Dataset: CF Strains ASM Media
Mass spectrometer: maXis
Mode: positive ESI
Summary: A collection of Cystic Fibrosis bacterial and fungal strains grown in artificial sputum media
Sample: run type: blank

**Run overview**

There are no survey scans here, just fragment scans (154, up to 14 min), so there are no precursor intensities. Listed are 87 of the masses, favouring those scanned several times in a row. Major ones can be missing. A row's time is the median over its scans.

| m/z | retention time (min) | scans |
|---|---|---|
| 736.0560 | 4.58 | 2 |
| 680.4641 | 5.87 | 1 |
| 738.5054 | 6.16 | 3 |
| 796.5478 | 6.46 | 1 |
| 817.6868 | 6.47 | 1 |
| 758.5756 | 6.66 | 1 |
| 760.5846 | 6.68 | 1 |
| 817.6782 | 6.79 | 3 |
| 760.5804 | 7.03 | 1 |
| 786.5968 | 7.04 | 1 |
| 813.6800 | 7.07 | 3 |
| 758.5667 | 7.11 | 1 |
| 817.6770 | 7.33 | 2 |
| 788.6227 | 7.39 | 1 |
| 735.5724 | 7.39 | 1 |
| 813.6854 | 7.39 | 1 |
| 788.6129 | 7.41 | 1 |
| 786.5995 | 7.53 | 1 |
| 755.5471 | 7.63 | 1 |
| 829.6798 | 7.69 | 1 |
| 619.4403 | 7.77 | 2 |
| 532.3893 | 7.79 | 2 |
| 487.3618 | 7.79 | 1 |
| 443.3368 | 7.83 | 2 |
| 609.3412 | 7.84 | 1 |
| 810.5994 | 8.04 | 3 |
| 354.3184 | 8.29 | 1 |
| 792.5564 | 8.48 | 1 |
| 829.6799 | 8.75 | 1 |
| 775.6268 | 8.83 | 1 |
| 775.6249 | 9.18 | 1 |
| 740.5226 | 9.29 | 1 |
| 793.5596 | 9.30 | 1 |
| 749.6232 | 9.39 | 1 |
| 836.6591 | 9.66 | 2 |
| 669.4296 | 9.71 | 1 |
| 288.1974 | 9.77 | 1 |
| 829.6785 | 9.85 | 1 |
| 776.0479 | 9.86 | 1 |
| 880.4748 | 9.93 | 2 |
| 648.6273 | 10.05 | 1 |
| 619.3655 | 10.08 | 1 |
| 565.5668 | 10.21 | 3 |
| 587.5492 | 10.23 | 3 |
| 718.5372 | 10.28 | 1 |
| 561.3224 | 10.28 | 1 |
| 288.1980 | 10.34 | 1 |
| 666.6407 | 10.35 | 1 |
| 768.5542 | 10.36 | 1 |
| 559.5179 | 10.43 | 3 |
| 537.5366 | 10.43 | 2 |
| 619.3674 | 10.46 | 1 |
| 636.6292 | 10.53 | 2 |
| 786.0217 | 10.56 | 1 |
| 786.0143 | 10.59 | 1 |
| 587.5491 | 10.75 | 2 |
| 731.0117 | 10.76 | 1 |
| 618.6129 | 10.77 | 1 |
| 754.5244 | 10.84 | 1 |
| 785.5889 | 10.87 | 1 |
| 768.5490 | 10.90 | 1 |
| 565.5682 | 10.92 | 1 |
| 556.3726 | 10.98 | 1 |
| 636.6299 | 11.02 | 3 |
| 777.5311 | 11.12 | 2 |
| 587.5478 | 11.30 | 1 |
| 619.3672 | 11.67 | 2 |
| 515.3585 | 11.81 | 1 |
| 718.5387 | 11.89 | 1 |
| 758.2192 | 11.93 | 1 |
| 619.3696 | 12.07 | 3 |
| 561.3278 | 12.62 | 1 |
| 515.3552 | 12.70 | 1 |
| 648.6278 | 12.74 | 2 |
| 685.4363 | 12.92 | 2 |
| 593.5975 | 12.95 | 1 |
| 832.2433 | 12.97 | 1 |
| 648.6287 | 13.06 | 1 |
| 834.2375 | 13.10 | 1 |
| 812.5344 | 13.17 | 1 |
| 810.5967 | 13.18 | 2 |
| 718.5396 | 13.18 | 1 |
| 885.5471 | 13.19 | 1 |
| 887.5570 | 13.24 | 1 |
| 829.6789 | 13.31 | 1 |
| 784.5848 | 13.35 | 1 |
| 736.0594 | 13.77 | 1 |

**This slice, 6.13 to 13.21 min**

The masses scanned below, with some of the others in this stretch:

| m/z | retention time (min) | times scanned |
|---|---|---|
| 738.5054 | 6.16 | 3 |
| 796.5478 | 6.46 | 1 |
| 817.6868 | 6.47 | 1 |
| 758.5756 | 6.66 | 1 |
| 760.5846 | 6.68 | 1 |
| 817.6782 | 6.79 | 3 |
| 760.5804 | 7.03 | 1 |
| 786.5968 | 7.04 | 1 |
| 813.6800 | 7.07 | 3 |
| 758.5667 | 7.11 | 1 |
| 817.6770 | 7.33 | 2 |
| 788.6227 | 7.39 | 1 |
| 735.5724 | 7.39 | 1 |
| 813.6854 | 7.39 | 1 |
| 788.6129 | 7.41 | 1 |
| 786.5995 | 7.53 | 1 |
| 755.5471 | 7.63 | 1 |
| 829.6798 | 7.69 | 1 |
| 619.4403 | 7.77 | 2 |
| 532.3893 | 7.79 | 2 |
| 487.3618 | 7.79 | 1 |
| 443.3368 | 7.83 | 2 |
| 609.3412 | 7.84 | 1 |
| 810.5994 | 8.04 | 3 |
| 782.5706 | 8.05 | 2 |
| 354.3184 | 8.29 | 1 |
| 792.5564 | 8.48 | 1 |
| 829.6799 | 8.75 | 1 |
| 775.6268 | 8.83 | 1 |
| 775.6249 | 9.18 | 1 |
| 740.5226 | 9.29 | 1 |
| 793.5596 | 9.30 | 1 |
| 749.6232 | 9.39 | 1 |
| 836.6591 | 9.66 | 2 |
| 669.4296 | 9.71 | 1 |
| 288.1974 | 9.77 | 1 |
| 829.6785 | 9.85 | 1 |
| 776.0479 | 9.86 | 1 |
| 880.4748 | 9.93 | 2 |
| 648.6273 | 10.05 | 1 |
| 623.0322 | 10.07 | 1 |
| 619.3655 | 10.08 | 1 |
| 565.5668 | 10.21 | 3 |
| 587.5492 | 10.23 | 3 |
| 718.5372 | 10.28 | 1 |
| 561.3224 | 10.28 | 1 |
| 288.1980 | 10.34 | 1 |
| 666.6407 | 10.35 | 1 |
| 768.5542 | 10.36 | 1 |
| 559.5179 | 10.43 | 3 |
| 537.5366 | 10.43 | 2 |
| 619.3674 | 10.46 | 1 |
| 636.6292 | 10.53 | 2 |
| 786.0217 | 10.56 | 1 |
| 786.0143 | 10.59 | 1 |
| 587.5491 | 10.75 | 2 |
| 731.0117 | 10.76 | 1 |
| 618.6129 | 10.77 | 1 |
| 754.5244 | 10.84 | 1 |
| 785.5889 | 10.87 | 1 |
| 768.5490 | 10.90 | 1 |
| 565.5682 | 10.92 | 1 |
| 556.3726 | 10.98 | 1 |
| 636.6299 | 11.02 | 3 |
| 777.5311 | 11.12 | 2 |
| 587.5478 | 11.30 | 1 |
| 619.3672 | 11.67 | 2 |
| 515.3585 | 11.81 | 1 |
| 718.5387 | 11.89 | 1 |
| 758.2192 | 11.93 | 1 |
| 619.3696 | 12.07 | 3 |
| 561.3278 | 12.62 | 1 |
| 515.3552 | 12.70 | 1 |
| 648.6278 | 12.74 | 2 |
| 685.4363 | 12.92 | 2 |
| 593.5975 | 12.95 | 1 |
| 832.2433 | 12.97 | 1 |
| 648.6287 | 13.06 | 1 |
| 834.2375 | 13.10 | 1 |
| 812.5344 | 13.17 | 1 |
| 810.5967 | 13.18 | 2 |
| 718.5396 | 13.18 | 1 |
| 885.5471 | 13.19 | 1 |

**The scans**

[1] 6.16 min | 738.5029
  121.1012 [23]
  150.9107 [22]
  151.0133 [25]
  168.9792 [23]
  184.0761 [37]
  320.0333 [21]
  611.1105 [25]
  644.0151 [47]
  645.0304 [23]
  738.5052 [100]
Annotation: Tentative composition C41H73NO8P+. A better scan would help confirm this.

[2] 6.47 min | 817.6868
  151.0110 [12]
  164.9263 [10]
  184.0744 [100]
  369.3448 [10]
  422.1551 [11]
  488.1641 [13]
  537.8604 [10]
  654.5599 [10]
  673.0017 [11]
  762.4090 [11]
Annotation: Tentatively the lipid PC O-38:2 (C46H90NO7P, [M+NH4]+). A better scan would help confirm this. Estimated probability 0.67.
Assigned peaks: 654.5599 = C39H77NO4P+; 369.3448 = C22H45N2O2+

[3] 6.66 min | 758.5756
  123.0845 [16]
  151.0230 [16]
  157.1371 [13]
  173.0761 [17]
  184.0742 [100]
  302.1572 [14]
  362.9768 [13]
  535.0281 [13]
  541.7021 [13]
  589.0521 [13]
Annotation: Tentative composition C42H81NO8P+. A better scan would help confirm this.

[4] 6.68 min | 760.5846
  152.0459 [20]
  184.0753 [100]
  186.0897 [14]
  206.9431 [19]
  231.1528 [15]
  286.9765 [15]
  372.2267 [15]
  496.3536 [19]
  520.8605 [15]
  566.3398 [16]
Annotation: Level 3: PC 34:1 | C42H82NO8P | [M+H]+. Only the total of carbons and double bonds is known.
Assigned peaks: 186.0897 = C5H17NO4P+; 184.0753 = C12H10NO+; 152.0459 = C4H11NO3P+

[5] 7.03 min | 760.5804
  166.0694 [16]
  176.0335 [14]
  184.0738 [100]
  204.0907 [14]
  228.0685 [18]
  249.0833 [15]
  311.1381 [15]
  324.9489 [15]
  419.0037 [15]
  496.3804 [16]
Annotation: Tentatively the lipid PC 34:1 (C42H82NO8P, [M+H]+). A better scan would help confirm this. Estimated probability 0.63.
Assigned peaks: 311.1381 = C16H24O4P+; 184.0738 = C5H15NO4P+; 176.0335 = C9H6NO3+

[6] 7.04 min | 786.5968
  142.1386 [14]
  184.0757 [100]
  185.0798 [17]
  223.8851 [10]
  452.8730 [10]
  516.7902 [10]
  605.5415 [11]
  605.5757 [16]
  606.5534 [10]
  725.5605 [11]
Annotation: Tentative composition C44H85NO8P+. Estimated probability 0.74.
Assigned peaks: 606.5534 = C35H77NO4P+; 184.0757 = C12H10NO+

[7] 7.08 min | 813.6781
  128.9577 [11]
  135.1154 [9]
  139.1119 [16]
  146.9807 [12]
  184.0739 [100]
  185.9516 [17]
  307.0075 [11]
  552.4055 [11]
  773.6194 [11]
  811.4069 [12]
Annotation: Tentatively the lipid SM 42:2;O2 (C47H93N2O6P, [M+H]+). A better scan would help confirm this. Estimated probability 0.63.
Assigned peaks: 184.0739 = C5H15NO4P+; 139.1119 = C9H15O+

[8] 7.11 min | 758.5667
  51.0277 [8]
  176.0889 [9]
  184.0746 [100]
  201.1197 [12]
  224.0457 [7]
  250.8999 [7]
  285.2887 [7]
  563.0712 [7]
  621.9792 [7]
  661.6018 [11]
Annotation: Fragments are those of a phosphatidylcholine. Mass fits PC 34:2, C42H80NO8P, as [M+H]+.
Assigned peaks: 224.0457 = C10H11NO3P+

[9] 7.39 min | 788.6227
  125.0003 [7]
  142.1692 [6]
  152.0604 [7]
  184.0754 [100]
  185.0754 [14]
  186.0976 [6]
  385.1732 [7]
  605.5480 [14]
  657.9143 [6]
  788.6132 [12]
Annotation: C44H87NO8P+; most likely C44H86NO8P as [M+H]+. No structure assigned. Estimated probability 0.76. Class: Glycerophospholipids. A better scan would help confirm this.
Assigned peaks: 788.6132 = C44H87NO8P+ (precursor); 605.5480 = C39H73O4+; 184.0754 = C12H10NO+; 125.0003 = C2H6O4P+

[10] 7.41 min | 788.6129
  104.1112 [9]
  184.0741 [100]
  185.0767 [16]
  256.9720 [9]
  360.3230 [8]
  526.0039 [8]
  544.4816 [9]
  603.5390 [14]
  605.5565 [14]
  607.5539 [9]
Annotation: [M+H]+ of PC 36:1, C44H86NO8P (rule-based lipid annotation).
Assigned peaks: 544.4816 = C32H67NO3P+; 184.0741 = C5H15NO4P+

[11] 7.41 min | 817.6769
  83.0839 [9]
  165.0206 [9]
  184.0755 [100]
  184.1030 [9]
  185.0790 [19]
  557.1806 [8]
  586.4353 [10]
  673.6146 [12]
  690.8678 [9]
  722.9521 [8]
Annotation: Tentative composition C46H94N2O7P+. Estimated probability 0.61.
Assigned peaks: 184.0755 = C12H10NO+

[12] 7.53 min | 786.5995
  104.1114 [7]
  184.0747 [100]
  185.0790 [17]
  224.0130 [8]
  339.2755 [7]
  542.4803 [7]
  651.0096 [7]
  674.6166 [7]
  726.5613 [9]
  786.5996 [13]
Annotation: Fragments are those of a phosphatidylcholine. Mass fits PC 36:2, C44H84NO8P, as [M+H]+. Only the total of carbons and double bonds is known.
Assigned peaks: 786.5996 = C44H85NO8P+ (precursor); 542.4803 = C32H64NO5+

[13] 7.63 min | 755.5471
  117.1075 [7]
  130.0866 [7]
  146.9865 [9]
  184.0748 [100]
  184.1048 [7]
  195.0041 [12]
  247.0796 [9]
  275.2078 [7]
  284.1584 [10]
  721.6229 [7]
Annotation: Unassigned.

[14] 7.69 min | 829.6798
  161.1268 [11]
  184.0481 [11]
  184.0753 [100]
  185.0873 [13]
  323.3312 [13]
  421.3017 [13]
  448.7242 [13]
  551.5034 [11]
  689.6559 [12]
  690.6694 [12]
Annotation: Tentative composition C47H94N2O7P+. Estimated probability 0.64.
Assigned peaks: 323.3312 = C22H43O+; 184.0753 = C12H10NO+

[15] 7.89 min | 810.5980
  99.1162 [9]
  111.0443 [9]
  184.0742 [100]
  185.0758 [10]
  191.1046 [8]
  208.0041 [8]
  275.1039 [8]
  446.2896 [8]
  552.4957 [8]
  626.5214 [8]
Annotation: [M+H]+ of PC 38:4, C46H84NO8P (rule-based lipid annotation).
Assigned peaks: 552.4957 = C34H66NO4+; 275.1039 = C12H20O5P+; 111.0443 = C6H7O2+; 99.1162 = C7H15+

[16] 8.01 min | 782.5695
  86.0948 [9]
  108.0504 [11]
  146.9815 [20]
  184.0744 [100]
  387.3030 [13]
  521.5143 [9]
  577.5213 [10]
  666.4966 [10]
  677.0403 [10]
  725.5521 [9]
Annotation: C44H81NO8P+; most likely C44H80NO8P as [M+H]+. No structure assigned. Estimated probability 0.90. Class: Glycerophospholipids.
Assigned peaks: 725.5521 = C42H78O7P+ (loss of C2H3NO); 577.5213 = C37H69O4+

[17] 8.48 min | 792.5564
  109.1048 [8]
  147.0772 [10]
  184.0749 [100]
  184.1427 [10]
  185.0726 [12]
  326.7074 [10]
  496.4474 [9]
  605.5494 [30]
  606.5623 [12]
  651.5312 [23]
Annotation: Tentative composition C45H79NO8P+. Estimated probability 0.74. Class: Glycerophospholipids.
Assigned peaks: 605.5494 = C39H73O4+

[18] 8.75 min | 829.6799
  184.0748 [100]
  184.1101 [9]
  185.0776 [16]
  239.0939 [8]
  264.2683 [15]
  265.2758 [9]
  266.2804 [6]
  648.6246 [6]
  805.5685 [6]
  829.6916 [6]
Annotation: C47H94N2O7P+; most likely C47H93N2O7P as [M+H]+. No structure assigned. Estimated probability 0.77.
Assigned peaks: 264.2683 = C18H34N+; 184.1101 = C6H19NO3P+

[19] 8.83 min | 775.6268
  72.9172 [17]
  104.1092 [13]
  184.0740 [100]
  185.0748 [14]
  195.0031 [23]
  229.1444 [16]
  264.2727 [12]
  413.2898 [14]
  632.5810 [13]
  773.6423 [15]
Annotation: Tentative composition C43H88N2O7P+. A better scan would help confirm this.

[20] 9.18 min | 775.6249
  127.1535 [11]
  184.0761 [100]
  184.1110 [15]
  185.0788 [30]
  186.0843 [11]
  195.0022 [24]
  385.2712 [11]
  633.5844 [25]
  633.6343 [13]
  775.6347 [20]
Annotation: Unknown.

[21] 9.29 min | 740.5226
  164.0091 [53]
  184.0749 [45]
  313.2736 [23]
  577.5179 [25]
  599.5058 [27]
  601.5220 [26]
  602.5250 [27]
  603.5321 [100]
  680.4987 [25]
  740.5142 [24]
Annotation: Tentative composition C41H75NO8P+. Estimated probability 0.66. Class: Glycerophospholipids.
Assigned peaks: 740.5142 = C41H75NO8P+ (precursor); 680.4987 = C39H71NO6P+ (loss of C2H4O2); 603.5321 = C39H71O4+; 601.5220 = C39H69O4+; 599.5058 = C39H67O4+; 577.5179 = C37H69O4+; 313.2736 = C19H37O3+

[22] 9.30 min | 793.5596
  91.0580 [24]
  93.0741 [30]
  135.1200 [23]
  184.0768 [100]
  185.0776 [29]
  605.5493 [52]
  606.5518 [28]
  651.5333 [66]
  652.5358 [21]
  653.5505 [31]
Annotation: Tentative composition C45H79NO8P+. The selected precursor is its M+1 isotope peak. Estimated probability 0.75.

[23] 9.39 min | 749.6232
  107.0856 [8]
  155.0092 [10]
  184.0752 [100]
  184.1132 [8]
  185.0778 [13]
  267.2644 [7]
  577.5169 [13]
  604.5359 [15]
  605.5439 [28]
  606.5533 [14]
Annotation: Tentatively the lipid PC O-34:0 (C42H86NO7P, [M+H]+). The selected precursor is its M+1 isotope peak. Estimated probability 0.53.

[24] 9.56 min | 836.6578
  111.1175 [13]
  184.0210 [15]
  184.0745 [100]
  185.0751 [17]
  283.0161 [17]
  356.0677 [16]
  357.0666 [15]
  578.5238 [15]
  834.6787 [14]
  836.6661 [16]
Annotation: Tentative composition C47H92NNaO7P+. Another ion of the same compound would help confirm this.

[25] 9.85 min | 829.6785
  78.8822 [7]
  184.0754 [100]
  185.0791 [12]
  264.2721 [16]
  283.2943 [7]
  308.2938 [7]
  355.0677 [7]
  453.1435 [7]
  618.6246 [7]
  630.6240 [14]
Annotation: Tentative composition C47H94N2O7P+. Estimated probability 0.64.
Assigned peaks: 308.2938 = C20H38NO+; 184.0754 = C12H10NO+

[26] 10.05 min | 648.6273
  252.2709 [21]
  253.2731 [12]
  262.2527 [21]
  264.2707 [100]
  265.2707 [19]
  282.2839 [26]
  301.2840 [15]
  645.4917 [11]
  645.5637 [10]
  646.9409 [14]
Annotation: Probably Cer 42:2;O2, C42H81NO3, as [M+H]+.

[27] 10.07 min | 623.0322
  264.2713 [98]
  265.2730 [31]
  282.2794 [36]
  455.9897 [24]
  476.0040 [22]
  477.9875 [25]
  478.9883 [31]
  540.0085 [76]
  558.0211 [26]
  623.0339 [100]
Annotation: No confident match or formula.

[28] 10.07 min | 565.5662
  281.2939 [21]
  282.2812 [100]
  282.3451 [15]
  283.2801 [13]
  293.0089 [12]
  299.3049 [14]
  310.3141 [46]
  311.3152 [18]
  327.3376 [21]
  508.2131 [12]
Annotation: Tentative composition C36H73N2O2+.

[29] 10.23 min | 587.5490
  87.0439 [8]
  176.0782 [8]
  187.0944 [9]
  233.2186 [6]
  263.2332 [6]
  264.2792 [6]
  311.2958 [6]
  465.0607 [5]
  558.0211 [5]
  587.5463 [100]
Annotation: Ion formula C36H72N2NaO2+; adduct and structure open. Another ion of the same compound would help confirm this.

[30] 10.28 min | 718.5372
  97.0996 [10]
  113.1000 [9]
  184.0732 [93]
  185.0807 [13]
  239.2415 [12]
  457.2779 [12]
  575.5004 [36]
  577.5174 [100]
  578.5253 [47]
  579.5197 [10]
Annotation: Ion formula C39H77NO8P+; adduct and structure open. Estimated probability 0.99. Class: Glycerophospholipids.
Assigned peaks: 578.5253 = C33H73NO4P+; 577.5174 = C37H69O4+; 575.5004 = C37H67O4+; 185.0807 = C9H13O4+; 184.0732 = C5H15NO4P+

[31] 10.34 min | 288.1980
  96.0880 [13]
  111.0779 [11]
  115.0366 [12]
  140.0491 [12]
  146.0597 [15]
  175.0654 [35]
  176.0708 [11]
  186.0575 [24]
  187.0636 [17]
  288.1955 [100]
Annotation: Tentative composition C18H26NO2+. A better scan would help confirm this.

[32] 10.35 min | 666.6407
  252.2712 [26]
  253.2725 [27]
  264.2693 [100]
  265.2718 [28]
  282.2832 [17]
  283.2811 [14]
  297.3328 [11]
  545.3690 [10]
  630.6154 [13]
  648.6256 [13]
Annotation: Probably Cer 42:1;O3, C42H83NO4, as [M+H]+. Much of the strong signal is not assigned to this ion.

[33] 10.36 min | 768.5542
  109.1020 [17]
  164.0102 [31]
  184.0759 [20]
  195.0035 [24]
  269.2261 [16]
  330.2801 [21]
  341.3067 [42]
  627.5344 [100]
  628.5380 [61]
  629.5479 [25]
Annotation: Ion formula C43H79NO8P+; adduct and structure open. Estimated probability 0.99. Class: Glycerophospholipids.
Assigned peaks: 629.5479 = C41H73O4+; 628.5380 = C37H75NO4P+; 627.5344 = C41H71O4+; 341.3067 = C21H41O3+; 330.2801 = C22H36NO+; 269.2261 = C20H29+; 184.0759 = C12H10NO+; 164.0102 = C4H7NO4P+; 109.1020 = C8H13+

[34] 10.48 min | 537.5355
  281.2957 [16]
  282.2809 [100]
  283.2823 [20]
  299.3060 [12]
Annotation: [M+H]+ of C34H68N2O2; a weak lead is N-[2-(hexadecanoylamino)ethyl]hexadecanamide, CCCCCCCCCCCCCCCC(=O)NCCNC(=O)CCCCCCCCCCCCCCC or something close to it. Estimated probability 0.68. Class: Fatty Acyls.
Assigned peaks: 299.3060 = C18H39N2O+; 282.2809 = C18H36NO+; 281.2957 = C18H37N2+

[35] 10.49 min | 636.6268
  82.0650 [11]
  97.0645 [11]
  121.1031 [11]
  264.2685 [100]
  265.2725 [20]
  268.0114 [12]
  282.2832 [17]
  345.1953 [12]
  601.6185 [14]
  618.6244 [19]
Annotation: Probably Cer 41:1;O2, C41H81NO3, as [M+H]+. Estimated probability 0.74.
Assigned peaks: 264.2685 = C18H34N+; 97.0645 = C6H9O+; 82.0650 = C5H8N+

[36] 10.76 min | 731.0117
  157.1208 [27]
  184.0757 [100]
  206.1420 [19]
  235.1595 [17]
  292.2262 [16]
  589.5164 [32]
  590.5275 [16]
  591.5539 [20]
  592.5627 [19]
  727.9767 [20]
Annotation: No confident match or formula.

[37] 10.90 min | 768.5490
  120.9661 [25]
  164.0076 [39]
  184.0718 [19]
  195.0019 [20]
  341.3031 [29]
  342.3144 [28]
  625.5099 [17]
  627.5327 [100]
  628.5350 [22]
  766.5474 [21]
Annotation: Tentative composition C43H79NO8P+. Estimated probability 0.57.
Assigned peaks: 627.5327 = C41H71O4+; 342.3144 = C24H40N+; 341.3031 = C21H41O3+; 184.0718 = C5H15NO4P+

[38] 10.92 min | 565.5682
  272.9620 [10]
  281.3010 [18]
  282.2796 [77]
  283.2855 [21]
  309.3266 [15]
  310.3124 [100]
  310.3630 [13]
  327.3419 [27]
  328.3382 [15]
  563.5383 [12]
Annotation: Tentative composition C36H73N2O2+. Estimated probability 0.62.
Assigned peaks: 310.3124 = C20H40NO+; 309.3266 = C20H41N2+; 282.2796 = C18H36NO+
Possible structures for C36H72N2O2 [M+H]+ (probability): 0.20 N-[2-(hexadecanoylamino)ethyl]octadecanamide, CCCCCCCCCCCCCCCCCC(=O)NCCNC(=O)CCCCCCCCCCCCCCC; 0.14 N-[4-(hexadecanoylamino)butyl]hexadecanamide, CCCCCCCCCCCCCCCC(=O)NCCCCNC(=O)CCCCCCCCCCCCCCC; 0.66 something else

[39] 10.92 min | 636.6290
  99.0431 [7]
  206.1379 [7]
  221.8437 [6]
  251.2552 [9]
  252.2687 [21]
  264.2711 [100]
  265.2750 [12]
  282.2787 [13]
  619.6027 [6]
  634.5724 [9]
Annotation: Lipid: Cer 18:1;O2/23:0 (C41H81NO3, [M+H]+).
Assigned peaks: 619.6027 = C41H79O3+ (loss of NH3); 282.2787 = C18H36NO+; 252.2687 = C17H34N+; 99.0431 = C5H7O2+

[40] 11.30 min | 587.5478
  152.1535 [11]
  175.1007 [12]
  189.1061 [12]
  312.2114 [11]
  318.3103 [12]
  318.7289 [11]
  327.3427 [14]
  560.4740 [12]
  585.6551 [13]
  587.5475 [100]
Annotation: Tentative composition C36H72N2NaO2+. Another ion of the same compound would help confirm this.

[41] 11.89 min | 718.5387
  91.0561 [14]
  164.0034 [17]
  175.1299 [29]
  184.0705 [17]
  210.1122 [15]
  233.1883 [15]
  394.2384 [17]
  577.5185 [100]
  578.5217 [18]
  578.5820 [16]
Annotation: Ion formula C39H77NO8P+; adduct and structure open.

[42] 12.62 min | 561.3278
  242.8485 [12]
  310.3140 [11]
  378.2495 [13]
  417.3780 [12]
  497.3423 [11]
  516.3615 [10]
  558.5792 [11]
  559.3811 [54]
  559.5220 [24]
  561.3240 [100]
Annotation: No annotation.

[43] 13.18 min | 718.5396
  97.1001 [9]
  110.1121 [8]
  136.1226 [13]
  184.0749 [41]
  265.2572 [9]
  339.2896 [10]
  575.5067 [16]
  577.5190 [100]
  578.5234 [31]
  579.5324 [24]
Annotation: Ion formula C39H77NO8P+; adduct and structure open. Estimated probability 1.00. Class: Glycerophospholipids.
Assigned peaks: 579.5324 = C37H71O4+; 577.5190 = C37H69O4+; 575.5067 = C37H67O4+; 339.2896 = C21H39O3+; 97.1001 = C7H13+

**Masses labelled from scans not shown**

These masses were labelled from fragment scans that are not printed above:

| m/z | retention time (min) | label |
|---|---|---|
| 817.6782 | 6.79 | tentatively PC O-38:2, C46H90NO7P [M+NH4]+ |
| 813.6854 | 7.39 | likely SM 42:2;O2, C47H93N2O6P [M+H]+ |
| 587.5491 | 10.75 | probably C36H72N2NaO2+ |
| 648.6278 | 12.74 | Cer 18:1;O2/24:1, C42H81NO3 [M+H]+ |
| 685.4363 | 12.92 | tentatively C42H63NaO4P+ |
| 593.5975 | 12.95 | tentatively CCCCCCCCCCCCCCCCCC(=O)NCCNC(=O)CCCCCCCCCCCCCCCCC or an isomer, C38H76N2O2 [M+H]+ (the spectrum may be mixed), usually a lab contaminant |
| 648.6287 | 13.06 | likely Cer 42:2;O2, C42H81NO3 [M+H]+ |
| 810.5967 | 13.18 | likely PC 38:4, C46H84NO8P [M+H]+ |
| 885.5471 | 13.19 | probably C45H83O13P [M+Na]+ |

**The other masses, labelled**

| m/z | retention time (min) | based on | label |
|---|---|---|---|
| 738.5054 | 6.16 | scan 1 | tentatively C41H73NO8P+ |
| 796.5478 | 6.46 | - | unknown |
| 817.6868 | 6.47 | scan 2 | tentatively PC O-38:2, C46H90NO7P [M+NH4]+ |
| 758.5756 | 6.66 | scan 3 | tentatively C42H81NO8P+ |
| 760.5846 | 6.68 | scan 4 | PC 34:1, C42H82NO8P [M+H]+ |
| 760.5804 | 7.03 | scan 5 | tentatively PC 34:1, C42H82NO8P [M+H]+ |
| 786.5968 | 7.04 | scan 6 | tentatively C44H85NO8P+ |
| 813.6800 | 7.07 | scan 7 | tentatively SM 42:2;O2, C47H93N2O6P [M+H]+ |
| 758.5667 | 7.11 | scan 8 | PC 34:2, C42H80NO8P [M+H]+ |
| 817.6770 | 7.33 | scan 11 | tentatively C46H94N2O7P+ |
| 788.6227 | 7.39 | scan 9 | probably C44H86NO8P [M+H]+ |
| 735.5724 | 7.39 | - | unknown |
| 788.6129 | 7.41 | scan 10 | PC 36:1, C44H86NO8P [M+H]+ |
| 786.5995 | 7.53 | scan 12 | PC 36:2, C44H84NO8P [M+H]+ |
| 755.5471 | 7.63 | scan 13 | unknown |
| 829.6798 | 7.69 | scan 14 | tentatively C47H94N2O7P+ |
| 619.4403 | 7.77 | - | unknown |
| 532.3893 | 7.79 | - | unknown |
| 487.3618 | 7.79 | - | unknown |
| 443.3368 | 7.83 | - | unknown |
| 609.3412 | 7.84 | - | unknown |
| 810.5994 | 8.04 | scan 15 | PC 38:4, C46H84NO8P [M+H]+ |
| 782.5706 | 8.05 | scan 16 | probably C44H80NO8P [M+H]+ |
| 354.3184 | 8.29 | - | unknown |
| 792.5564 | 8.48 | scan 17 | tentatively C45H79NO8P+ |
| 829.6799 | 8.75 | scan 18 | probably C47H93N2O7P [M+H]+ |
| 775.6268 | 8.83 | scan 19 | tentatively C43H88N2O7P+ |
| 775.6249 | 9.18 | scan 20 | unknown |
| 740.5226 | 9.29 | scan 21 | tentatively C41H75NO8P+ |
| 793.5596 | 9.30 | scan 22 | perhaps an isotope peak of C45H79NO8P+ |
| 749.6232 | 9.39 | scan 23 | perhaps an isotope peak of C42H87NO7P+ |
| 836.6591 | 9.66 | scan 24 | tentatively C47H92NNaO7P+ |
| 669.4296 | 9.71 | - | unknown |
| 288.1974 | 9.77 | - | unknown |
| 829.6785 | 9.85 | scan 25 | tentatively C47H94N2O7P+ |
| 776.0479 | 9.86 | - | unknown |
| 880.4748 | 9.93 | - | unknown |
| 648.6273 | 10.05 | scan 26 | likely Cer 42:2;O2, C42H81NO3 [M+H]+ |
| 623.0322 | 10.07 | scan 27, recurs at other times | unknown (perhaps background, or a peak's tail) |
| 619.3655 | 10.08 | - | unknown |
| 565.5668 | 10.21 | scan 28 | tentatively C36H73N2O2+ |
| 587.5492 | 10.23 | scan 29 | probably C36H72N2NaO2+ |
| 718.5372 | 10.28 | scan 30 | C39H77NO8P+ |
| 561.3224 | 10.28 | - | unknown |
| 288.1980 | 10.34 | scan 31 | tentatively C18H26NO2+ |
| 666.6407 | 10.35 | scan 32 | likely Cer 42:1;O3, C42H83NO4 [M+H]+ (the spectrum may be mixed) |
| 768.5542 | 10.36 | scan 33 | C43H79NO8P+ |
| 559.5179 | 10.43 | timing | probably [M+Na]+ of the molecule that gives 537.5366 (tentatively N-[2-(hexadecanoylamino)ethyl]hexadecanamide or an isomer), usually a lab contaminant |
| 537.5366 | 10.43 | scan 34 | tentatively N-[2-(hexadecanoylamino)ethyl]hexadecanamide or an isomer, C34H68N2O2 [M+H]+, usually a lab contaminant |
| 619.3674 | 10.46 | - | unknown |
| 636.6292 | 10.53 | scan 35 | likely Cer 41:1;O2, C41H81NO3 [M+H]+ |
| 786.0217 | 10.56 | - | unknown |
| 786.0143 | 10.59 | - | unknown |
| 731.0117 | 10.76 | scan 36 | unknown |
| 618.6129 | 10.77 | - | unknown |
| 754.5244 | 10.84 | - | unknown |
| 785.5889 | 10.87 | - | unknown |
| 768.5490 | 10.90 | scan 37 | tentatively C43H79NO8P+ |
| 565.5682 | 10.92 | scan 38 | tentatively C36H73N2O2+ |
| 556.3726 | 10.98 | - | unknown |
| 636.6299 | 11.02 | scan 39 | Cer 18:1;O2/23:0, C41H81NO3 [M+H]+ |
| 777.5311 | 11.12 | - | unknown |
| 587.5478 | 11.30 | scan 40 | tentatively C36H72N2NaO2+ |
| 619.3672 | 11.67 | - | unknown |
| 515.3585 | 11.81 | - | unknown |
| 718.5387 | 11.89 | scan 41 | probably C39H77NO8P+ |
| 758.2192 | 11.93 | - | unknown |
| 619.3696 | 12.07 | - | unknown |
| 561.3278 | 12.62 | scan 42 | unknown |
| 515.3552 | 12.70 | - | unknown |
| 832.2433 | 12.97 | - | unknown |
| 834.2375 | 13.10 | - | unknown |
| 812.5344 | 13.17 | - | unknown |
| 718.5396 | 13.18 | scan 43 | C39H77NO8P+ |

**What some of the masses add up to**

- At 10.43 min, 2 masses probably come from one molecule, tentatively N-[2-(hexadecanoylamino)ethyl]hexadecanamide or an isomer (C34H68N2O2), usually a lab contaminant: 537.5366 [M+H]+ and 559.5179 [M+Na]+.